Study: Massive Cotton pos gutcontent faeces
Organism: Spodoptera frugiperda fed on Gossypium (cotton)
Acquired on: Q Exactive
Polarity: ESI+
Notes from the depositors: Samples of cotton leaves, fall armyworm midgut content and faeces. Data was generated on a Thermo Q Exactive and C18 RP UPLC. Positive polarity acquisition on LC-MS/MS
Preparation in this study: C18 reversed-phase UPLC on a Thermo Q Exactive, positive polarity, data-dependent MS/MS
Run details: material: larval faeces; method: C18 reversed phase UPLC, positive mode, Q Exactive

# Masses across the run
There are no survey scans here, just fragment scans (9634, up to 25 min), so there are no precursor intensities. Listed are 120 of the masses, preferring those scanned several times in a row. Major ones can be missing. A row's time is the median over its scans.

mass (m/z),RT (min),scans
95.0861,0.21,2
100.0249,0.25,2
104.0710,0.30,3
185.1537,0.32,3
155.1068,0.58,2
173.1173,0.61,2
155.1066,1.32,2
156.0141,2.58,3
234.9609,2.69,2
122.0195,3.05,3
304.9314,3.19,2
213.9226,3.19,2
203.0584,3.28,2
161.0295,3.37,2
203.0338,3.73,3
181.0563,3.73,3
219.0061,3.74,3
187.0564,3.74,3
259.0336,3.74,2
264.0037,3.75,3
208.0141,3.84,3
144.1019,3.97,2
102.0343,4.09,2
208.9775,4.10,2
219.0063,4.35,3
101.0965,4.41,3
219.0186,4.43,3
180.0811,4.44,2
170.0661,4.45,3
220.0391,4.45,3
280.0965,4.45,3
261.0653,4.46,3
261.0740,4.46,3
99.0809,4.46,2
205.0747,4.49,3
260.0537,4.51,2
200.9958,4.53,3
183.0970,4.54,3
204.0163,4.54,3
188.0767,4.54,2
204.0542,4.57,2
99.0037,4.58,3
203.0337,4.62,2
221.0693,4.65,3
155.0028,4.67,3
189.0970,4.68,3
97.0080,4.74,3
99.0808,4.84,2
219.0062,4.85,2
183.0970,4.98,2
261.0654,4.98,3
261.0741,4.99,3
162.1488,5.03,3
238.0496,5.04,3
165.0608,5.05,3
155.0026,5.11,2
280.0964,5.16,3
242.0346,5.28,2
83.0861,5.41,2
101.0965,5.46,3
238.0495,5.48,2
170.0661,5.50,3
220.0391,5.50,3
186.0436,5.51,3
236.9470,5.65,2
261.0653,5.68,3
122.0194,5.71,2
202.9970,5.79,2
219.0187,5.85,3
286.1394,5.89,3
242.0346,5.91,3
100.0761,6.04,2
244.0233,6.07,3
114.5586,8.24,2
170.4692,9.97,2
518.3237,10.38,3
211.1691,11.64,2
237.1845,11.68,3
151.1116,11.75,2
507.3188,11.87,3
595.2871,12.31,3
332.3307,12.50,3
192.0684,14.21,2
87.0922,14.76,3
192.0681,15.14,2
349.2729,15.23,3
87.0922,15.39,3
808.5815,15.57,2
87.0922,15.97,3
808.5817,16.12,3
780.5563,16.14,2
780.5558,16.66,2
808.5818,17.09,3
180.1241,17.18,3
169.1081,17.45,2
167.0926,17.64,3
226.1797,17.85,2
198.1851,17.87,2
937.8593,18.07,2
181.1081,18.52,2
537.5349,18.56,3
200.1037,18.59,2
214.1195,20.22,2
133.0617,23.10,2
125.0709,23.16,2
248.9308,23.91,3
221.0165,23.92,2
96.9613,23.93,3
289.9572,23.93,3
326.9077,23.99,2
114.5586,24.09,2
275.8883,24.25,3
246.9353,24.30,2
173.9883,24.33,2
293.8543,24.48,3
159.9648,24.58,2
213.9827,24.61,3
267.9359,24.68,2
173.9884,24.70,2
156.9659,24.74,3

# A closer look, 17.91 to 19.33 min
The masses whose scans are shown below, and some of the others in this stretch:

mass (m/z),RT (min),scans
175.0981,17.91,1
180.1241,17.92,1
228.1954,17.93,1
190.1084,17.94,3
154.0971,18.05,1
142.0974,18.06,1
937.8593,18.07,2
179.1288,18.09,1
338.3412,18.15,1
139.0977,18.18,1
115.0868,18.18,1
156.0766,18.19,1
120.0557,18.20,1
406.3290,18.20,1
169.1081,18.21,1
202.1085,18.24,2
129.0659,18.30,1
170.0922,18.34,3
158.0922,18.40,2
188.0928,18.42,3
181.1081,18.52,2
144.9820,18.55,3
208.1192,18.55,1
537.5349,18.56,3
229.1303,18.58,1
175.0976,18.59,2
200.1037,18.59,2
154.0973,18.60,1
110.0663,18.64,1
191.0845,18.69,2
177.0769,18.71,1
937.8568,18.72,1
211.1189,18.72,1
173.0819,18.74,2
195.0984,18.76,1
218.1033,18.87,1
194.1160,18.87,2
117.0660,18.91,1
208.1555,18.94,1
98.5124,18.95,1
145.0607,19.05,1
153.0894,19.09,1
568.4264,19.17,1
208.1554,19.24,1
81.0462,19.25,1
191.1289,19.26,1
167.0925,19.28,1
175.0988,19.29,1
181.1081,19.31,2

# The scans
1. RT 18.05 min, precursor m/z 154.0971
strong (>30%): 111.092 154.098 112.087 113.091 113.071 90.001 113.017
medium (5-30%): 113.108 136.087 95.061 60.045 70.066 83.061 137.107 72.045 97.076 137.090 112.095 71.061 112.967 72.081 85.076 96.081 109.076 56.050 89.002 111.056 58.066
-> The ion is C7H12N3O+.
Assigned peaks: 56.050 C3H6N+ loss of C4H6N2O; 58.066 C3H8N+ loss of C4H4N2O; 60.045 C2H6NO+ loss of C5H6N2; 70.066 C4H8N+ loss of C3H4N2O; 71.061 C3H7N2+ loss of C4H5NO; 72.045 C3H6NO+ loss of C4H6N2; 72.081 C4H10N+ loss of C3H2N2O; 83.061 C4H7N2+ loss of C3H5NO; 85.076 C4H9N2+ loss of C3H3NO; 95.061 C5H7N2+ loss of C2H5NO; 96.081 C6H10N+ loss of CH2N2O; 97.076 C5H9N2+ loss of C2H3NO; 109.076 C6H9N2+ loss of CH3NO; 111.056 C5H7N2O+ loss of C2H5N; 111.092 C6H11N2+ loss of HNCO; 112.087 C5H10N3+ loss of C2H2O; 113.071 C5H9N2O+ loss of C2H3N; 136.087 C7H10N3+ loss of H2O; 154.098 C7H12N3O+ (precursor)

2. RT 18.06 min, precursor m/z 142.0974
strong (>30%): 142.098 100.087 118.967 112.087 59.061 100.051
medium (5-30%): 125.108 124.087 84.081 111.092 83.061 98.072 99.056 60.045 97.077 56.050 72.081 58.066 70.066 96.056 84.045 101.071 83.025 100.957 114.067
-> The ion is C6H12N3O+.
Assigned peaks: 56.050 C3H6N+ loss of C3H6N2O; 58.066 C3H8N+ loss of C3H4N2O; 59.061 C2H7N2+ loss of C4H5NO; 60.045 C2H6NO+ loss of C4H6N2; 70.066 C4H8N+ loss of C2H4N2O; 72.081 C4H10N+ loss of C2H2N2O; 83.025 C3H3N2O+ loss of C3H9N; 83.061 C4H7N2+ loss of C2H5NO; 84.045 C4H6NO+ loss of C2H6N2; 84.081 C5H10N+ loss of CH2N2O; 96.056 C4H6N3+ loss of C2H6O; 97.077 C5H9N2+ loss of CH3NO; 98.072 C4H8N3+ loss of C2H4O; 99.056 C4H7N2O+ loss of C2H5N; 100.051 C3H6N3O+ loss of C3H6; 100.087 C4H10N3+ loss of C2H2O; 101.071 C4H9N2O+ loss of C2H3N; 112.087 C5H10N3+ loss of CH2O; 114.067 C4H8N3O+ loss of C2H4; 124.087 C6H10N3+ loss of H2O; 142.098 C6H12N3O+ (precursor)

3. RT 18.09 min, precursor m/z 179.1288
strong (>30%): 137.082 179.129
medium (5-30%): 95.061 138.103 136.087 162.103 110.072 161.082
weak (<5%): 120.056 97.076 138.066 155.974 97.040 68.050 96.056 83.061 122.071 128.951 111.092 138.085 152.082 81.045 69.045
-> The ion is C9H15N4+.
Assigned peaks: 95.061 C5H7N2+ loss of C4H8N2; 97.076 C5H9N2+ loss of C4H6N2; 110.072 C5H8N3+ loss of C4H7N; 120.056 C6H6N3+ loss of C3H9N; 136.087 C7H10N3+ loss of C2H5N; 137.082 C6H9N4+ loss of C3H6; 138.103 C7H12N3+ loss of C2H3N; 162.103 C9H12N3+ loss of NH3; 179.129 C9H15N4+ (precursor)

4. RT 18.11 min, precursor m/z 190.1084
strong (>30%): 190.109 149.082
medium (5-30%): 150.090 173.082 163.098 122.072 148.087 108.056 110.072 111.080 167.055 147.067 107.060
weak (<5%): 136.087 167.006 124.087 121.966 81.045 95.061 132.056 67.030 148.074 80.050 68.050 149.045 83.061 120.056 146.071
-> Ion formula probably C9H12N5+.
Assigned peaks: 67.030 C3H3N2+; 68.050 C4H6N+; 80.050 C5H6N+; 81.045 C4H5N2+; 83.061 C4H7N2+; 95.061 C5H7N2+ loss of C4H5N3; 107.060 C6H7N2+ loss of C3H5N3; 108.056 C5H6N3+ loss of C4H6N2; 110.072 C5H8N3+ loss of C4H4N2; 120.056 C6H6N3+ loss of C3H6N2; 122.072 C6H8N3+ loss of C3H4N2; 124.087 C6H10N3+ loss of C3H2N2; 132.056 C7H6N3+ loss of C2H6N2; 136.087 C7H10N3+ loss of C2H2N2; 146.071 C8H8N3+ loss of CH4N2; 147.067 C7H7N4+ loss of C2H5N; 148.087 C8H10N3+ loss of CH2N2; 149.082 C7H9N4+ loss of C2H3N; 150.090 C7H10N4+•; 163.098 C8H11N4+ loss of HCN; 173.082 C9H9N4+ loss of NH3; 190.109 C9H12N5+ (precursor)

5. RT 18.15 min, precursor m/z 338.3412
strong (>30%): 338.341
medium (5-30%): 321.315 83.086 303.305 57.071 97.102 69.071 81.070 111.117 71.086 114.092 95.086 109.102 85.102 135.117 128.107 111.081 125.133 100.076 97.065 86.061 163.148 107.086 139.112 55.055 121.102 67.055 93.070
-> Ion C22H44NO+, likely [M+H]+ of C22H43NO; structure open.
Assigned peaks: 55.055 C4H7+; 57.071 C4H9+; 67.055 C5H7+; 69.071 C5H9+; 71.086 C5H11+; 81.070 C6H9+; 83.086 C6H11+; 85.102 C6H13+; 86.061 C4H8NO+; 93.070 C7H9+; 95.086 C7H11+; 97.065 C6H9O+; 97.102 C7H13+; 100.076 C5H10NO+; 107.086 C8H11+; 109.102 C8H13+; 111.081 C7H11O+; 111.117 C8H15+; 114.092 C6H12NO+; 121.102 C9H13+; 125.133 C9H17+; 128.107 C7H14NO+; 135.117 C10H15+; 139.112 C9H15O+; 163.148 C12H19+; 303.305 C22H39+ loss of H2O + NH3; 321.315 C22H41O+ loss of NH3; 338.341 C22H44NO+ (precursor)

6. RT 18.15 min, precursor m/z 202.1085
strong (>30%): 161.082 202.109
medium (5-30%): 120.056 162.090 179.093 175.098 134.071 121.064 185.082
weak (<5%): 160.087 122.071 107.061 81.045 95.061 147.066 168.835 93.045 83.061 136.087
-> The ion is C10H12N5+.
Assigned peaks: 120.056 C6H6N3+ loss of C4H6N2; 134.071 C7H8N3+ loss of C3H4N2; 161.082 C8H9N4+ loss of C2H3N; 162.090 C8H10N4+•; 175.098 C9H11N4+ loss of HCN; 185.082 C10H9N4+ loss of NH3; 202.109 C10H12N5+ (precursor)

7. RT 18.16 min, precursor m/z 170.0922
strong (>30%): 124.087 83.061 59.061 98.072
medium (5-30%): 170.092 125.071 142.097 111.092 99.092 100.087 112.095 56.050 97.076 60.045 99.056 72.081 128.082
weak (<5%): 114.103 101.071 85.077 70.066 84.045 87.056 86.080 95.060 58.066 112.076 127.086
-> The ion is C7H12N3O2+.
Assigned peaks: 56.050 C3H6N+; 59.061 C2H7N2+; 60.045 C2H6NO+; 70.066 C4H8N+; 72.081 C4H10N+ loss of C3H2N2O2; 83.061 C4H7N2+ loss of C3H5NO2; 85.077 C4H9N2+ loss of C3H3NO2; 97.076 C5H9N2+ loss of C2H3NO2; 98.072 C4H8N3+ loss of C3H4O2; 99.056 C4H7N2O+ loss of C3H5NO; 99.092 C5H11N2+ loss of C2HNO2; 100.087 C4H10N3+ loss of C3H2O2; 101.071 C4H9N2O+ loss of C3H3NO; 111.092 C6H11N2+ loss of CHNO2; 114.103 C5H12N3+ loss of C2O2; 124.087 C6H10N3+ loss of CH2O2; 125.071 C6H9N2O+ loss of CH3NO; 128.082 C5H10N3O+ loss of C2H2O; 142.097 C6H12N3O+ loss of CO; 170.092 C7H12N3O2+ (precursor)

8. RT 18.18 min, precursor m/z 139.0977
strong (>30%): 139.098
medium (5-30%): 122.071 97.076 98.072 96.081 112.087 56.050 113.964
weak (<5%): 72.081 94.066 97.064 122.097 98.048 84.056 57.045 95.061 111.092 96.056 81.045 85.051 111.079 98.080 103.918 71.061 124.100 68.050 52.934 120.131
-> The ion is C6H11N4+.
Assigned peaks: 56.050 C3H6N+ loss of C3H5N3; 57.045 C2H5N2+ loss of C4H6N2; 68.050 C4H6N+ loss of C2H5N3; 71.061 C3H7N2+ loss of C3H4N2; 72.081 C4H10N+ loss of C2HN3; 81.045 C4H5N2+ loss of C2H6N2; 84.056 C3H6N3+ loss of C3H5N; 95.061 C5H7N2+ loss of CH4N2; 96.056 C4H6N3+ loss of C2H5N; 97.076 C5H9N2+ loss of CH2N2; 98.072 C4H8N3+ loss of C2H3N; 112.087 C5H10N3+ loss of HCN; 122.071 C6H8N3+ loss of NH3; 139.098 C6H11N4+ (precursor)

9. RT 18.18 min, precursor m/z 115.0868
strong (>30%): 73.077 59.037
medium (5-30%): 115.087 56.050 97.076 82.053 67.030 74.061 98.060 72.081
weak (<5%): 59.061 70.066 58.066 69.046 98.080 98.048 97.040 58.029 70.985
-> Ion C5H11N2O+, likely [M+H]+ of C5H10N2O; structure open.
Assigned peaks: 56.050 C3H6N+ loss of C2H5NO; 59.061 C2H7N2+ loss of C3H4O; 67.030 C3H3N2+; 70.066 C4H8N+ loss of CH3NO; 72.081 C4H10N+ loss of HNCO; 73.077 C3H9N2+ loss of C2H2O; 74.061 C3H8NO+ loss of C2H3N; 97.076 C5H9N2+ loss of H2O; 98.060 C5H8NO+ loss of NH3; 115.087 C5H11N2O+ (precursor)

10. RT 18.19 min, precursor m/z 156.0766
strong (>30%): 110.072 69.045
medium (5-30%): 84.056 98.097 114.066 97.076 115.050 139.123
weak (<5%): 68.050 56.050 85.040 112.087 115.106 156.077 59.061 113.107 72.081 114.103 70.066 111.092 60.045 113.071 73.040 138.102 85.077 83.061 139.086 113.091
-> Ion C6H10N3O2+, likely [M+H]+ of C6H9N3O2; structure open.
Chance of each structure for C6H9N3O2 [M+H]+: histidine, NC(Cc1c[nH]cn1)C(=O)O (0.13); 3-(1-Pyrazolyl)-alanine, NC(Cn1cccn1)C(=O)O (0.07); 2-(pyrazol-1-ylamino)propanoic acid, CC(Nn1cccn1)C(=O)O (0.07); other (0.73)
Assigned peaks: 56.050 C3H6N+; 59.061 C2H7N2+ loss of C4H3NO2; 68.050 C4H6N+ loss of C2H4N2O2; 69.045 C3H5N2+ loss of C3H5NO2; 84.056 C3H6N3+ loss of C3H4O2; 85.040 C3H5N2O+ loss of C3H5NO; 97.076 C5H9N2+ loss of CHNO2; 110.072 C5H8N3+ loss of CH2O2; 112.087 C5H10N3+ loss of CO2; 114.066 C4H8N3O+ loss of C2H2O; 115.050 C4H7N2O2+ loss of C2H3N; 156.077 C6H10N3O2+ (precursor)

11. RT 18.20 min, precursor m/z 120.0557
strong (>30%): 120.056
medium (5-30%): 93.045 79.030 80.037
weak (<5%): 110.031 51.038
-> The ion is C6H6N3+.
Assigned peaks: 79.030 C4H3N2+ loss of C2H3N; 80.037 C4H4N2+•; 93.045 C5H5N2+ loss of HCN; 120.056 C6H6N3+ (precursor)

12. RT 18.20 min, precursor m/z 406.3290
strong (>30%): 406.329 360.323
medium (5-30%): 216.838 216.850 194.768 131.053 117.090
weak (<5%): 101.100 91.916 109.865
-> Ion C23H45NNaO3+, likely [M+Na]+ of C23H45NO3; structure open.

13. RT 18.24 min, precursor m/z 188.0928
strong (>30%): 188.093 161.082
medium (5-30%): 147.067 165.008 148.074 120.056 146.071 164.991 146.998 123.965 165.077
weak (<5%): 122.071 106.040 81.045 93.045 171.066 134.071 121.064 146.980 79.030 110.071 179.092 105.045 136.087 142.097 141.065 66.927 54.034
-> The ion is C9H10N5+.
Assigned peaks: 54.034 C3H4N+; 79.030 C4H3N2+; 81.045 C4H5N2+; 93.045 C5H5N2+ loss of C4H5N3; 105.045 C6H5N2+ loss of C3H5N3; 106.040 C5H4N3+ loss of C4H6N2; 110.071 C5H8N3+ loss of C4H2N2; 120.056 C6H6N3+ loss of C3H4N2; 122.071 C6H8N3+ loss of C3H2N2; 134.071 C7H8N3+ loss of C2H2N2; 146.071 C8H8N3+ loss of CH2N2; 147.067 C7H7N4+ loss of C2H3N; 148.074 C7H8N4+•; 161.082 C8H9N4+ loss of HCN; 171.066 C9H7N4+ loss of NH3; 188.093 C9H10N5+ (precursor)

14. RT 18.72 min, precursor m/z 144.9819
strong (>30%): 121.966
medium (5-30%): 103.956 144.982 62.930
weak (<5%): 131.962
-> Likely inorganic or metal-containing ion.

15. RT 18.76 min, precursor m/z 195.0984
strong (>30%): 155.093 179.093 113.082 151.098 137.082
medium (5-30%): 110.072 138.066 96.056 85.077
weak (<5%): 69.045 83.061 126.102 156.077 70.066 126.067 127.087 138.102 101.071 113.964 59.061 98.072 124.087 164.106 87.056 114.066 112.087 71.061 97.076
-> By mass alone: 151.098 C7H11N4+, 137.082 C6H9N4+, 113.082 C4H9N4+, 110.072 C5H8N3+, 96.056 C4H6N3+, 85.077 C4H9N2+. Possible markers: 110.072 (histidine immonium).

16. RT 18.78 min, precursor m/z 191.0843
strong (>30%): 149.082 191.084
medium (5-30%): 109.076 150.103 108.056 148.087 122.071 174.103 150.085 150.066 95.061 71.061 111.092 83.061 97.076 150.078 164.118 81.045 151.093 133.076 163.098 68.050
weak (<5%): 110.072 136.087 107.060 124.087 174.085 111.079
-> By mass alone: 111.092 C6H11N2+, 97.076 C5H9N2+, 83.061 C4H7N2+, 71.061 C3H7N2+, 68.050 C4H6N+.

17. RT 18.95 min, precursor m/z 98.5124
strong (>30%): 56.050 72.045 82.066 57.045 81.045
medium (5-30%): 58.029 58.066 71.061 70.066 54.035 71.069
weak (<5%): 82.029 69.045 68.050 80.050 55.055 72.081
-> Not annotated.

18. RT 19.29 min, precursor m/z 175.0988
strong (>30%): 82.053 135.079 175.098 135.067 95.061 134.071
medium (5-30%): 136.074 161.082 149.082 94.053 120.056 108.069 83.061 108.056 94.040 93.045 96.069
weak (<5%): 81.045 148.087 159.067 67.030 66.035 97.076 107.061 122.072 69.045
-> By mass alone: 149.082 C7H9N4+, 135.067 C6H7N4+, 134.071 C7H8N3+, 120.056 C6H6N3+, 108.056 C5H6N3+, 95.061 C5H7N2+, 94.040 C4H4N3+, 93.045 C5H5N2+, 83.061 C4H7N2+.

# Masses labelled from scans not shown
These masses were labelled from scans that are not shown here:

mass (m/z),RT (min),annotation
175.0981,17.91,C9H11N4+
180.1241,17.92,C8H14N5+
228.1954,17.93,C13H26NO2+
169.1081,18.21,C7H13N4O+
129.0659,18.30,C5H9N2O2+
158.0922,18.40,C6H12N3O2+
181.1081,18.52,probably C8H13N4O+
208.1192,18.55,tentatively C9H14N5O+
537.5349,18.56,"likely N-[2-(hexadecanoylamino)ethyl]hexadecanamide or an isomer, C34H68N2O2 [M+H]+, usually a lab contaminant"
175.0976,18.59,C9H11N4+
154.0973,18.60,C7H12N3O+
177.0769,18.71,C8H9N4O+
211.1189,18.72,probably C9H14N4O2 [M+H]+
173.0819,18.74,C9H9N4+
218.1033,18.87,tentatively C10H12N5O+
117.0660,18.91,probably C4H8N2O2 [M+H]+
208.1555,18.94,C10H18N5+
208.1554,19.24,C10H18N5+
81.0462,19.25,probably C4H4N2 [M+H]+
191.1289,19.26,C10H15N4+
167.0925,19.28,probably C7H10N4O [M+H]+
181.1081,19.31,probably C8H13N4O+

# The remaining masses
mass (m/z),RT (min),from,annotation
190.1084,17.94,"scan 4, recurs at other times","tentatively C9H12N5+ (perhaps background, or a peak's tail)"
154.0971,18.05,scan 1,C7H12N3O+
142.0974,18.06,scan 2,C6H12N3O+
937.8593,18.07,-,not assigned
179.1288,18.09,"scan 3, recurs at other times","C9H15N4+ (perhaps background, or a peak's tail)"
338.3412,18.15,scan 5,probably C22H43NO [M+H]+
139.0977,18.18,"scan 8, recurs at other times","C6H11N4+ (perhaps background, or a peak's tail)"
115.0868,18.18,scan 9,probably C5H10N2O [M+H]+
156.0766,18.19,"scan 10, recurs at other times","probably C6H9N3O2 [M+H]+ (perhaps background, or a peak's tail)"
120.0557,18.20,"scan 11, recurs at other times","C6H6N3+ (perhaps background, or a peak's tail)"
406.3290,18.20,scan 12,probably C23H45NO3 [M+Na]+
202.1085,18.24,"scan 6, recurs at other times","C10H12N5+ (perhaps background, or a peak's tail)"
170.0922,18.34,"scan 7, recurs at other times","C7H12N3O2+ (perhaps background, or a peak's tail)"
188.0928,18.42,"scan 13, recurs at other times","C9H10N5+ (perhaps background, or a peak's tail)"
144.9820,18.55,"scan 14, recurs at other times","probably an inorganic or metal-containing ion (perhaps background, or a peak's tail)"
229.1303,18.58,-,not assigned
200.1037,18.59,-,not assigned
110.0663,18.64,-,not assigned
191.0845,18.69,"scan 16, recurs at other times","not assigned (perhaps background, or a peak's tail)"
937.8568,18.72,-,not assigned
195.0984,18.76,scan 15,not assigned
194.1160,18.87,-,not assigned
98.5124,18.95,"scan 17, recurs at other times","not assigned (perhaps background, or a peak's tail)"
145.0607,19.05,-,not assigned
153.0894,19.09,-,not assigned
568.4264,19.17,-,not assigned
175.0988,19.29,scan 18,not assigned